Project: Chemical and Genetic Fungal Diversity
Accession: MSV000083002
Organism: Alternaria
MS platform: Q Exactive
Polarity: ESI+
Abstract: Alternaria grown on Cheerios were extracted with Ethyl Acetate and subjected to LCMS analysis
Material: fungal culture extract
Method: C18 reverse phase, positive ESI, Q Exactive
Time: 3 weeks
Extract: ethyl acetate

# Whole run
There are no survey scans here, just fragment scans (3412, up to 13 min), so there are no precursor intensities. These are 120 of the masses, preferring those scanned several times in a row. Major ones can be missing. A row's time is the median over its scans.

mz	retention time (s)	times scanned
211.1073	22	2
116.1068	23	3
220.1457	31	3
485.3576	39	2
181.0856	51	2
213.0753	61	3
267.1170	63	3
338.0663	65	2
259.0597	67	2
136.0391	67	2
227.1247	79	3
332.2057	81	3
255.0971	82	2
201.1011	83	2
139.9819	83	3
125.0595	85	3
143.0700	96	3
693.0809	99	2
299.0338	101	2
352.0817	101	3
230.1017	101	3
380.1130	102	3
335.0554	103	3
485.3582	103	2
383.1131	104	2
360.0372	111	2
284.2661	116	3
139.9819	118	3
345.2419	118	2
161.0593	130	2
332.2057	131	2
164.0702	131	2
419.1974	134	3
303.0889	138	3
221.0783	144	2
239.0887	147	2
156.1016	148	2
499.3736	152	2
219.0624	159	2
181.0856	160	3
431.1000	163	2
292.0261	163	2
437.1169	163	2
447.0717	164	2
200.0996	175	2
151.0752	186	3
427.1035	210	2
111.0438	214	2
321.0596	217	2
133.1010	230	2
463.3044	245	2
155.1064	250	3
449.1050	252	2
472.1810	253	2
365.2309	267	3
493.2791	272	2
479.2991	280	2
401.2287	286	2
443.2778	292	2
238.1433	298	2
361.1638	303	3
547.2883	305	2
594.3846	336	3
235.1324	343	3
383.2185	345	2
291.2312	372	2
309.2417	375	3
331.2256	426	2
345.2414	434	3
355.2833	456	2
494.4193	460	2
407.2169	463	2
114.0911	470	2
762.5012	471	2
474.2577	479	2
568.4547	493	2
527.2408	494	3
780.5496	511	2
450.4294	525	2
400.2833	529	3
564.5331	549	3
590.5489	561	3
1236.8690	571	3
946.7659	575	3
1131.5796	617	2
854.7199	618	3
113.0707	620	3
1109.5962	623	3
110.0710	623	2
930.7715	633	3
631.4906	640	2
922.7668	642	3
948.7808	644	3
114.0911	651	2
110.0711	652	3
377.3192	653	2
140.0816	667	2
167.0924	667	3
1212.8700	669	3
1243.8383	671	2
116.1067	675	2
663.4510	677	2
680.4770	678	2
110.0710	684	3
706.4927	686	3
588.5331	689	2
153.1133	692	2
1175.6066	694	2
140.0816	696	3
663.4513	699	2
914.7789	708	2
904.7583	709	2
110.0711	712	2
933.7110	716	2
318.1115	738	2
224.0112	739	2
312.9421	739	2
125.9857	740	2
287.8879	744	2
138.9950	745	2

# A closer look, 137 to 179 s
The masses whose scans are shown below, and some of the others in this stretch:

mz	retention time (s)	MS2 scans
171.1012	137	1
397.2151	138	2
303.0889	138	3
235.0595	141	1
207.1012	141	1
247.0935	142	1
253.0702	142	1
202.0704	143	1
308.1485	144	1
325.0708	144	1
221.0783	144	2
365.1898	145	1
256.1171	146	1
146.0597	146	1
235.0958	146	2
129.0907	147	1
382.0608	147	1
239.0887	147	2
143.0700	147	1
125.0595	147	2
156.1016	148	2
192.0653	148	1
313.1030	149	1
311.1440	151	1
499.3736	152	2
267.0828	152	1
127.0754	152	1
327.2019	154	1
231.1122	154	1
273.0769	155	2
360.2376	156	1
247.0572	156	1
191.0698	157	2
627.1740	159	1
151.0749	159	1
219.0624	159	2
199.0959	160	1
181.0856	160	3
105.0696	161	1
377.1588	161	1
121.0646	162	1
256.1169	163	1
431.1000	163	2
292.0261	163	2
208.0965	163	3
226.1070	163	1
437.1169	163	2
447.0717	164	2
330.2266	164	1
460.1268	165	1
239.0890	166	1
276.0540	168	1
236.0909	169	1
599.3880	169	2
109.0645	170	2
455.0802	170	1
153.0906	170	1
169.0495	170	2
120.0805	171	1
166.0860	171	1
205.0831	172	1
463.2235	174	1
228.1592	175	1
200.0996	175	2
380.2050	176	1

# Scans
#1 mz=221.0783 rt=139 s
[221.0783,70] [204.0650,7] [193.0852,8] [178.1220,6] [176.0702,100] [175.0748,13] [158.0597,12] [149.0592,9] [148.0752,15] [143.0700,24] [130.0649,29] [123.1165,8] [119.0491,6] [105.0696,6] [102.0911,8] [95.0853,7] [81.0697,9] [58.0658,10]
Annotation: Ion formula probably C10H14NaO4+. This scan alone may not settle the call. Some main peaks are unassigned, so the spectrum may be mixed.

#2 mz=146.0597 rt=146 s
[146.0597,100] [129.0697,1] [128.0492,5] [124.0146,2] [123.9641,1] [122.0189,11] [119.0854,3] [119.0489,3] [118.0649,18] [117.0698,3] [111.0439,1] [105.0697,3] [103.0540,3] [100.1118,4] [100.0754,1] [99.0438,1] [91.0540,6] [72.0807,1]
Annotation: Ion formula probably C9H8NO+.
Fragment ions: m/z 91.0540 C7H7+ | m/z 103.0540 C8H7+ | m/z 118.0649 C8H8N+ | m/z 119.0489 C8H7O+ | m/z 128.0492 C9H6N+ | m/z 146.0597 precursor

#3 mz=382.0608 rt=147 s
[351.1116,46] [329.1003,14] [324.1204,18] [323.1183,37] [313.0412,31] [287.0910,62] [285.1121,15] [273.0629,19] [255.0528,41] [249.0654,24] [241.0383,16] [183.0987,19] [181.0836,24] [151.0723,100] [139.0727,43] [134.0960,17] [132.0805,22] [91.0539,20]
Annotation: Fragments with one fitting formula: 134.0960 C9H12N+, 132.0805 C9H10N+, 91.0539 C7H7+. Often a marker: 91.0539 (benzyl or tropylium); isomers are possible. No formula scored well. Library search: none.

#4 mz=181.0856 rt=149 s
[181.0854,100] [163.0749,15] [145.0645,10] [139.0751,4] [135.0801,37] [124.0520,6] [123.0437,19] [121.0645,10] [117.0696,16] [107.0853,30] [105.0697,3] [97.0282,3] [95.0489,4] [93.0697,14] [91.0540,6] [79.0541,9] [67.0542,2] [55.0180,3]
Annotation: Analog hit: Terrein | CCCC1CC(=O)C(=O)C1=O | [M+H]+ | delta +26.0157 | +C2H2. Likely C10H12O3, observed as [M+H]+. The formula is firmer than the structure.
Fragment ions: m/z 55.0180 C3H3O+ | m/z 67.0542 C5H7+ | m/z 79.0541 C6H7+ | m/z 91.0540 C7H7+ | m/z 93.0697 C7H9+ | m/z 95.0489 C6H7O+ | m/z 97.0282 C5H5O2+ | m/z 105.0697 C8H9+ | m/z 107.0853 C8H11+ | m/z 117.0696 C9H9+ | m/z 121.0645 C8H9O+ | m/z 135.0801 C9H11O+ | m/z 145.0645 C10H9O+ | m/z 163.0749 C10H11O2+ | m/z 181.0854 precursor

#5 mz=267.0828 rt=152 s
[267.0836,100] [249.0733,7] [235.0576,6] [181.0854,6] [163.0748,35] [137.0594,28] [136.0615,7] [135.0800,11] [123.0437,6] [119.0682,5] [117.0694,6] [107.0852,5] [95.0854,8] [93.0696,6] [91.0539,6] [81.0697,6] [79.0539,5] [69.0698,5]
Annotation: Precursor loses H2O to 249.0733, CH4O to 235.0576. Fragments with one fitting formula: 137.0594 C8H9O2+, 136.0615 C5H6N5+, 135.0800 C9H11O+, 123.0437 C7H7O2+, 117.0694 C9H9+, 107.0852 C8H11+, 95.0854 C7H11+, 93.0696 C7H9+, 91.0539 C7H7+, 81.0697 C6H9+, 79.0539 C6H7+, 69.0698 C5H9+. Often a marker: 136.0615 (protonated adenine), 91.0539 (benzyl or tropylium); isomers are possible. Candidate ion formulas, none certain: C11H16NaO6+ 0.30. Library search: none.

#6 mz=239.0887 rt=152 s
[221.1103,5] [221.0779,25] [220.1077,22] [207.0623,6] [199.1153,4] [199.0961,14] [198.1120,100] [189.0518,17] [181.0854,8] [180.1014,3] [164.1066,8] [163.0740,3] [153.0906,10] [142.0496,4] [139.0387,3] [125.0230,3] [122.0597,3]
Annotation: The ion is C10H16NaO5+. Another ion of the same compound would help confirm this. Some main peaks are unassigned, so the spectrum may be mixed.

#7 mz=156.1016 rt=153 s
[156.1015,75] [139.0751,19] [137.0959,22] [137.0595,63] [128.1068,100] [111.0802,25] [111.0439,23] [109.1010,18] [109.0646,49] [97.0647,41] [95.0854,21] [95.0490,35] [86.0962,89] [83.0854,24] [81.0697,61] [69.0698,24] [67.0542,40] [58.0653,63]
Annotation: [M+H]+ of C8H13NO2; a weak lead is Bemegride, CCC1(C)CC(=O)NC(=O)C1 or something close to it.
Ranked candidates for C8H13NO2 [M+H]+: Bemegride, CCC1(C)CC(=O)NC(=O)C1 (34%) | 3,3-diethylpyrrolidine-2,5-dione, CCC1(CC)CC(=O)NC1=O (5%) | none of these (61%)
Fragment ions: m/z 58.0653 C3H8N+ | m/z 67.0542 C5H7+ | m/z 69.0698 C5H9+ | m/z 81.0697 C6H9+ | m/z 83.0854 C6H11+ | m/z 86.0962 C5H12N+ | m/z 95.0490 C6H7O+ | m/z 95.0854 C7H11+ | m/z 97.0647 C6H9O+ | m/z 109.0646 C7H9O+ | m/z 111.0439 C6H7O2+ | m/z 111.0802 C7H11O+ | m/z 128.1068 C7H14NO+ | m/z 139.0751 C8H11O2+ | m/z 156.1015 precursor

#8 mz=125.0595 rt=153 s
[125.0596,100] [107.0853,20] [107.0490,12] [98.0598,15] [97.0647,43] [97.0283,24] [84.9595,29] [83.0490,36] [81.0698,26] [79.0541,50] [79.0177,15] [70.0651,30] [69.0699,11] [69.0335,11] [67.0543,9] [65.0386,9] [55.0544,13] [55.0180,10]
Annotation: Precursor loses CO to 97.0647, C2H2O to 83.0490, CO2 to 81.0698, CH2O2 to 79.0541. Fragments with one fitting formula: 107.0490 C7H7O+, 97.0647 C6H9O+, 97.0283 C5H5O2+, 83.0490 C5H7O+, 81.0698 C6H9+, 79.0541 C6H7+, 79.0177 C5H3O+, 69.0699 C5H9+, 69.0335 C4H5O+, 67.0543 C5H7+, 65.0386 C5H5+, 55.0544 C4H7+, 55.0180 C3H3O+. No formula scored well. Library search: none.

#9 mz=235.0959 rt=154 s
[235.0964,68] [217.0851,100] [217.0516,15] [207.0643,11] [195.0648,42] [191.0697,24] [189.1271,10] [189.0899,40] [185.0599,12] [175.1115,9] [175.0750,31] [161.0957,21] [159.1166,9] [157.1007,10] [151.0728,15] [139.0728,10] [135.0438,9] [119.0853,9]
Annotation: C13H15O4+; most likely C13H14O4 as [M+H]+. No structure assigned.
Fragment ions: m/z 119.0853 C9H11+ | m/z 135.0438 C8H7O2+ | m/z 157.1007 C12H13+ | m/z 161.0957 C11H13O+ | m/z 175.0750 C11H11O2+ | m/z 185.0599 C12H9O2+ | m/z 189.0899 C12H13O2+ | m/z 191.0697 C11H11O3+ | m/z 195.0648 C10H11O4+ | m/z 207.0643 C11H11O4+ | m/z 217.0851 C13H13O3+ | m/z 235.0964 precursor

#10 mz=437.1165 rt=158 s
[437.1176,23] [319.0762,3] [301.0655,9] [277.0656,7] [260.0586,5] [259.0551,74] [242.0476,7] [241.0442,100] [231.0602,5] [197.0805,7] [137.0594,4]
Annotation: No formula scored well. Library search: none.

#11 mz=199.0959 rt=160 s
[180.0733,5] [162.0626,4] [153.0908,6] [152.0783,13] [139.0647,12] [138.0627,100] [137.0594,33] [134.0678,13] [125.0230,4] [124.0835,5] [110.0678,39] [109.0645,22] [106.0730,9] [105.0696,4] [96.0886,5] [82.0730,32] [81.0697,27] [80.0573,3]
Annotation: C10H15O4+; most likely C10H14O4 as [M+H]+. No structure assigned.

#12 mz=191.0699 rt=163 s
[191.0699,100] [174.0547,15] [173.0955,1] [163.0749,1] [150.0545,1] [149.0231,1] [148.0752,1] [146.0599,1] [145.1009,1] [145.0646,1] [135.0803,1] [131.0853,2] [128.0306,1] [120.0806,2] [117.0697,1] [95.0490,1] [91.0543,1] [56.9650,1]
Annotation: Fragments with one fitting formula: 131.0853 C10H11+. No formula scored well. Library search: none.

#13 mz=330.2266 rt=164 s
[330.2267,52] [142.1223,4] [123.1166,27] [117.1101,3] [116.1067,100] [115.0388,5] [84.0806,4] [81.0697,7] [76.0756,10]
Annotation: C17H32NO5+; most likely C17H31NO5 as [M+H]+. No structure assigned. Class: Fatty Acyls.
Ranked candidates for C17H31NO5 [M+H]+: COCCN1C(C)(C)CC(OC(=O)CCCC(=O)O)CC1(C)C (in silico) (9%) | COCCN1C(C)(C)CC(OC(=O)CCC(=O)OC)CC1(C)C (in silico) (6%) | none of these (85%)
Fragment ions: m/z 76.0756 C3H10NO+ | m/z 81.0697 C6H9+ | m/z 84.0806 C5H10N+ | m/z 115.0388 C5H7O3+ | m/z 116.1067 C6H14NO+ | m/z 123.1166 C9H15+ | m/z 142.1223 C8H16NO+ | m/z 330.2267 precursor

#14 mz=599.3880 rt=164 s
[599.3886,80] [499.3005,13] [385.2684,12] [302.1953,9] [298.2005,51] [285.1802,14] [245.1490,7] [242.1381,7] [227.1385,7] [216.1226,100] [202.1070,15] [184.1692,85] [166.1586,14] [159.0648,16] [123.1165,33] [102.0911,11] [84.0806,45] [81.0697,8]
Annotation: Ion formula probably C31H55N2O9+.
Fragment ions: m/z 81.0697 C6H9+ | m/z 84.0806 C5H10N+ | m/z 102.0911 C5H12NO+ | m/z 123.1165 C9H15+ | m/z 159.0648 C7H11O4+ | m/z 166.1586 C11H20N+ | m/z 184.1692 C11H22NO+ | m/z 202.1070 C9H16NO4+ | m/z 216.1226 C10H18NO4+ | m/z 227.1385 C11H19N2O3+ | m/z 242.1381 C12H20NO4+ | m/z 245.1490 C11H21N2O4+ | m/z 285.1802 C14H25N2O4+ | m/z 298.2005 C16H28NO4+ | m/z 302.1953 C15H28NO5+ | m/z 385.2684 C20H37N2O5+ | m/z 499.3005 C25H43N2O8+ | m/z 599.3886 precursor

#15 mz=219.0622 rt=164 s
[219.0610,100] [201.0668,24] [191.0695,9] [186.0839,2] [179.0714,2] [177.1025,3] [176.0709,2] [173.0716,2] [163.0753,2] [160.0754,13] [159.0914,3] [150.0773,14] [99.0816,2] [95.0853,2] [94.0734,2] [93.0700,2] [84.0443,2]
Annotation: Ion formula probably C10H12NaO4+. This scan alone may not settle the call.

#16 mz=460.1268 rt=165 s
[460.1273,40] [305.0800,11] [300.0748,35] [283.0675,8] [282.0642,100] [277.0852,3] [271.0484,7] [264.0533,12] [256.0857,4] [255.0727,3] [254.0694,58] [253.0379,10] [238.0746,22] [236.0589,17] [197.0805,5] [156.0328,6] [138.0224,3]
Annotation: Formula only (level 4): ion C18H16F2N9O4+; adduct uncertain.
Fragment ions: m/z 197.0805 C10H13O4+ | m/z 236.0589 C6H8F2N5O3+ | m/z 238.0746 C6H10F2N5O3+ | m/z 264.0533 C7H8F2N5O4+ | m/z 305.0800 C9H11F2N6O4+ | m/z 460.1273 precursor

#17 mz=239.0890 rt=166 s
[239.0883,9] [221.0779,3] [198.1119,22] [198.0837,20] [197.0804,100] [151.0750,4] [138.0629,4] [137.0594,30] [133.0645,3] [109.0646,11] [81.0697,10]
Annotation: Fragments with one fitting formula: 109.0646 C7H9O+, 81.0697 C6H9+. Candidate ion formulas, none certain: C10H16NaO5+ 0.09. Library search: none.

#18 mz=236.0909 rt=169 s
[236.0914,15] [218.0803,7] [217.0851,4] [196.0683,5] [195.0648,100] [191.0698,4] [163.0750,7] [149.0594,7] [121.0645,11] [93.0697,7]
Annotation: Ion formula probably C12H14NO4+.
Fragment ions: m/z 93.0697 C7H9+ | m/z 121.0645 C8H9O+ | m/z 149.0594 C9H9O2+ | m/z 163.0750 C10H11O2+ | m/z 195.0648 C10H11O4+ | m/z 218.0803 C12H12NO3+ | m/z 236.0914 precursor

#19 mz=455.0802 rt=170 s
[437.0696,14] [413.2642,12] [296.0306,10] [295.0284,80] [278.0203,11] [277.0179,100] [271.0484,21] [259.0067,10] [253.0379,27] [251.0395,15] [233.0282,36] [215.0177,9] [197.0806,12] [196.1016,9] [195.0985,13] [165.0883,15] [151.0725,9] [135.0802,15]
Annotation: Precursor loses H2O to 437.0696. Fragments with one fitting formula: 135.0802 C9H11O+. No formula scored well. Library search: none.

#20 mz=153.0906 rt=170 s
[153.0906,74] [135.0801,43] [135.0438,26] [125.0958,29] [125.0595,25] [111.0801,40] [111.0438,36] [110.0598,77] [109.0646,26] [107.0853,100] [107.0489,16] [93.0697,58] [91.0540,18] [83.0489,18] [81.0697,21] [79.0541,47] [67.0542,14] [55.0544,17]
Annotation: The ion is C9H13O2+.
Fragment ions: m/z 55.0544 C4H7+ | m/z 67.0542 C5H7+ | m/z 79.0541 C6H7+ | m/z 81.0697 C6H9+ | m/z 83.0489 C5H7O+ | m/z 91.0540 C7H7+ | m/z 93.0697 C7H9+ | m/z 107.0489 C7H7O+ | m/z 107.0853 C8H11+ | m/z 109.0646 C7H9O+ | m/z 111.0438 C6H7O2+ | m/z 111.0801 C7H11O+ | m/z 125.0595 C7H9O2+ | m/z 125.0958 C8H13O+ | m/z 135.0801 C9H11O+ | m/z 153.0906 precursor

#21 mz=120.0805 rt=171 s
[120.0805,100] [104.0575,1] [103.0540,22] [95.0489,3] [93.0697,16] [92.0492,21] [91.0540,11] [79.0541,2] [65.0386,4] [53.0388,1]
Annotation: The ion is C8H10N+.
Fragment ions: m/z 53.0388 C4H5+ | m/z 65.0386 C5H5+ | m/z 79.0541 C6H7+ | m/z 91.0540 C7H7+ | m/z 92.0492 C6H6N+ | m/z 93.0697 C7H9+ | m/z 103.0540 C8H7+ | m/z 120.0805 precursor

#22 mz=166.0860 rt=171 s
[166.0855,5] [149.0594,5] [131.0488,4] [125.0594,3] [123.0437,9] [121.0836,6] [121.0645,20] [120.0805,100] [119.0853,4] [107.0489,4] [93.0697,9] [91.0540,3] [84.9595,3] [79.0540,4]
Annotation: The ion is C9H12NO2+. Possibly formed in the source.
Fragment ions: m/z 93.0697 C7H9+ | m/z 107.0489 C7H7O+ | m/z 120.0805 C8H10N+ | m/z 121.0645 C8H9O+ | m/z 123.0437 C7H7O2+ | m/z 149.0594 C9H9O2+ | m/z 166.0855 precursor

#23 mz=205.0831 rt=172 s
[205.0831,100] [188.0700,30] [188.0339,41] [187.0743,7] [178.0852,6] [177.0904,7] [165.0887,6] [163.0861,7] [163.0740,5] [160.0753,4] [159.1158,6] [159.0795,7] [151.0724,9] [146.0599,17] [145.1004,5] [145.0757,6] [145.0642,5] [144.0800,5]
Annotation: Ion formula probably C10H14NaO3+. This scan alone may not settle the call.

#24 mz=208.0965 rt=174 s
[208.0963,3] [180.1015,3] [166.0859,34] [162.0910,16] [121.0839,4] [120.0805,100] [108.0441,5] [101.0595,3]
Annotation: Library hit: N-acetylphenylalanine; C11H13NO3; [M+H]+; CC(O)=NC(Cc1ccccc1)C(=O)O. Compound class: Organic acids and derivatives > Carboxylic acids and derivatives.
Fragment ions: m/z 120.0805 C8H10N+ phenylalanine immonium | m/z 162.0910 C10H12NO+ | m/z 166.0859 C9H12NO2+ | m/z 208.0963 precursor

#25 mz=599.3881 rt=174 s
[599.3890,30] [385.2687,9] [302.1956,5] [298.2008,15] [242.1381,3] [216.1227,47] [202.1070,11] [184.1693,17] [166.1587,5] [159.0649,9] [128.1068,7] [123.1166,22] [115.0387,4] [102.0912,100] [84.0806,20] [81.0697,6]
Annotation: Candidate ion formulas, none certain: C31H55N2O9+ 0.58. Under C31H55N2O9+: peaks explained: 385.2687 C20H37N2O5+, 302.1956 C15H28NO5+, 298.2008 C16H28NO4+, 216.1227 C10H18NO4+, 202.1070 C9H16NO4+, 184.1693 C11H22NO+, 166.1587 C11H20N+, 159.0649 C7H11O4+, 128.1068 C7H14NO+, 123.1166 C9H15+, 102.0912 C5H12NO+, 84.0806 C5H10N+, 81.0697 C6H9+. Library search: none.

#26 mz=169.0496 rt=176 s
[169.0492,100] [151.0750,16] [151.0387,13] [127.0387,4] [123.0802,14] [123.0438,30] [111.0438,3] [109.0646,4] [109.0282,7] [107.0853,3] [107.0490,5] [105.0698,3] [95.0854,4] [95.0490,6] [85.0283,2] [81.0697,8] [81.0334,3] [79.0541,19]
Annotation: C8H9O4+; most likely C8H8O4 as [M+H]+. No structure assigned.
Ranked candidates for C8H8O4 [M+H]+: Norcantharidin, O=C1OC(=O)C2C3CCC(O3)C12 (10%) | 5,7,9-trioxatricyclo[6.3.0.02,6]undec-10-en-4-one, O=C1CC2C(O1)OC1OC=CC12 (4%) | none of these (86%)
Fragment ions: m/z 79.0541 C6H7+ | m/z 81.0334 C5H5O+ | m/z 81.0697 C6H9+ | m/z 85.0283 C4H5O2+ | m/z 95.0490 C6H7O+ | m/z 107.0490 C7H7O+ | m/z 109.0282 C6H5O2+ | m/z 111.0438 C6H7O2+ | m/z 123.0438 C7H7O2+ | m/z 127.0387 C6H7O3+ | m/z 151.0387 C8H7O3+ | m/z 169.0492 precursor

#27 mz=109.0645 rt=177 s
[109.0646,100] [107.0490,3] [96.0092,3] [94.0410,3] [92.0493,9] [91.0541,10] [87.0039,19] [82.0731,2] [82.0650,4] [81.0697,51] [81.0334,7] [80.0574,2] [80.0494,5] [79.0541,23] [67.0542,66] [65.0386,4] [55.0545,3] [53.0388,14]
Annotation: The ion is C7H9O+.
Fragment ions: m/z 53.0388 C4H5+ | m/z 55.0545 C4H7+ | m/z 65.0386 C5H5+ | m/z 67.0542 C5H7+ | m/z 79.0541 C6H7+ | m/z 81.0334 C5H5O+ | m/z 81.0697 C6H9+ | m/z 91.0541 C7H7+ | m/z 109.0646 precursor

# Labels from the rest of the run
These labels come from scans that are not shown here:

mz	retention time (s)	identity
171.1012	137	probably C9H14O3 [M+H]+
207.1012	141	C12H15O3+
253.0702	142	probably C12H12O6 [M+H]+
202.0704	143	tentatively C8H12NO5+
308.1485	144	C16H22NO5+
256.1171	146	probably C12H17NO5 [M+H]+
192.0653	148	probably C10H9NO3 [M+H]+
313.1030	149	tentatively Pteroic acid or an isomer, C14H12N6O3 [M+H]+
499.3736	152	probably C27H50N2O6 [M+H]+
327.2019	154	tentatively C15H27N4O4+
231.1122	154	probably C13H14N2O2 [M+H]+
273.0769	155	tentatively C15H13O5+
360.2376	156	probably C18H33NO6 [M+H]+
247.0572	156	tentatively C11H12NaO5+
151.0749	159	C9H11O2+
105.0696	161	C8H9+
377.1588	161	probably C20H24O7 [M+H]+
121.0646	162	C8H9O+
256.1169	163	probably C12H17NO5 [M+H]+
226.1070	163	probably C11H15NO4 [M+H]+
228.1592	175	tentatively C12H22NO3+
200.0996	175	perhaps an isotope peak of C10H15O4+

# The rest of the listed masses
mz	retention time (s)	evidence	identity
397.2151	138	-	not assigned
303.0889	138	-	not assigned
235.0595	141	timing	probably [M+H-H2O]+ of the molecule that gives 253.0702 (C12H12O6)
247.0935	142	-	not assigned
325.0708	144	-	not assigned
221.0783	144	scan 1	tentatively C10H14NaO4+ (the spectrum may be mixed)
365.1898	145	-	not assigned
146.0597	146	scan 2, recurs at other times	tentatively C9H8NO+ (perhaps background, or a peak's tail)
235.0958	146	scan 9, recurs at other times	probably C13H14O4 [M+H]+ (perhaps background, or a peak's tail)
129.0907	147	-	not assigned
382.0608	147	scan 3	not assigned
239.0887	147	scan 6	probably C10H16NaO5+ (the spectrum may be mixed)
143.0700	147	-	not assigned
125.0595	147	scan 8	not assigned
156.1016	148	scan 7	tentatively Bemegride or an isomer, C8H13NO2 [M+H]+
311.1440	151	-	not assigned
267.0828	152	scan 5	not assigned
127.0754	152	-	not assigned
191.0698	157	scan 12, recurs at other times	not assigned (perhaps background, or a peak's tail)
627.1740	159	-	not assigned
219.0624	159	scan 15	tentatively C10H12NaO4+
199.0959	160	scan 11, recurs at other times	probably C10H14O4 [M+H]+ (perhaps background, or a peak's tail)
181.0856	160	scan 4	probably C10H12O3 [M+H]+
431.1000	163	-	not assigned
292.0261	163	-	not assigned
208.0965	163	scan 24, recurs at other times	putatively N-acetylphenylalanine, C11H13NO3 [M+H]+ (perhaps background, or a peak's tail)
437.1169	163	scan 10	not assigned
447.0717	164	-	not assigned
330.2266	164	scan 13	probably C17H31NO5 [M+H]+
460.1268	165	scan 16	C18H16F2N9O4+
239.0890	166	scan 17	not assigned
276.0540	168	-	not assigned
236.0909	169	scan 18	tentatively C12H14NO4+
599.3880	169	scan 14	tentatively C31H55N2O9+
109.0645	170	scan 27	C7H9O+
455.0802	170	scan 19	not assigned
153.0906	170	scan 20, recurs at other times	C9H13O2+ (perhaps background, or a peak's tail)
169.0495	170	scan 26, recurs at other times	probably C8H8O4 [M+H]+ (perhaps background, or a peak's tail)
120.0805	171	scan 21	C8H10N+
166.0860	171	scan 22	C9H12NO2+
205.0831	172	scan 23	tentatively C10H14NaO3+
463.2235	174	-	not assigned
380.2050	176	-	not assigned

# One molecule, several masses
- At 142 s, 2 masses probably come from one molecule, C12H12O6: 253.0702 [M+H]+ and 235.0595 [M+H-H2O]+.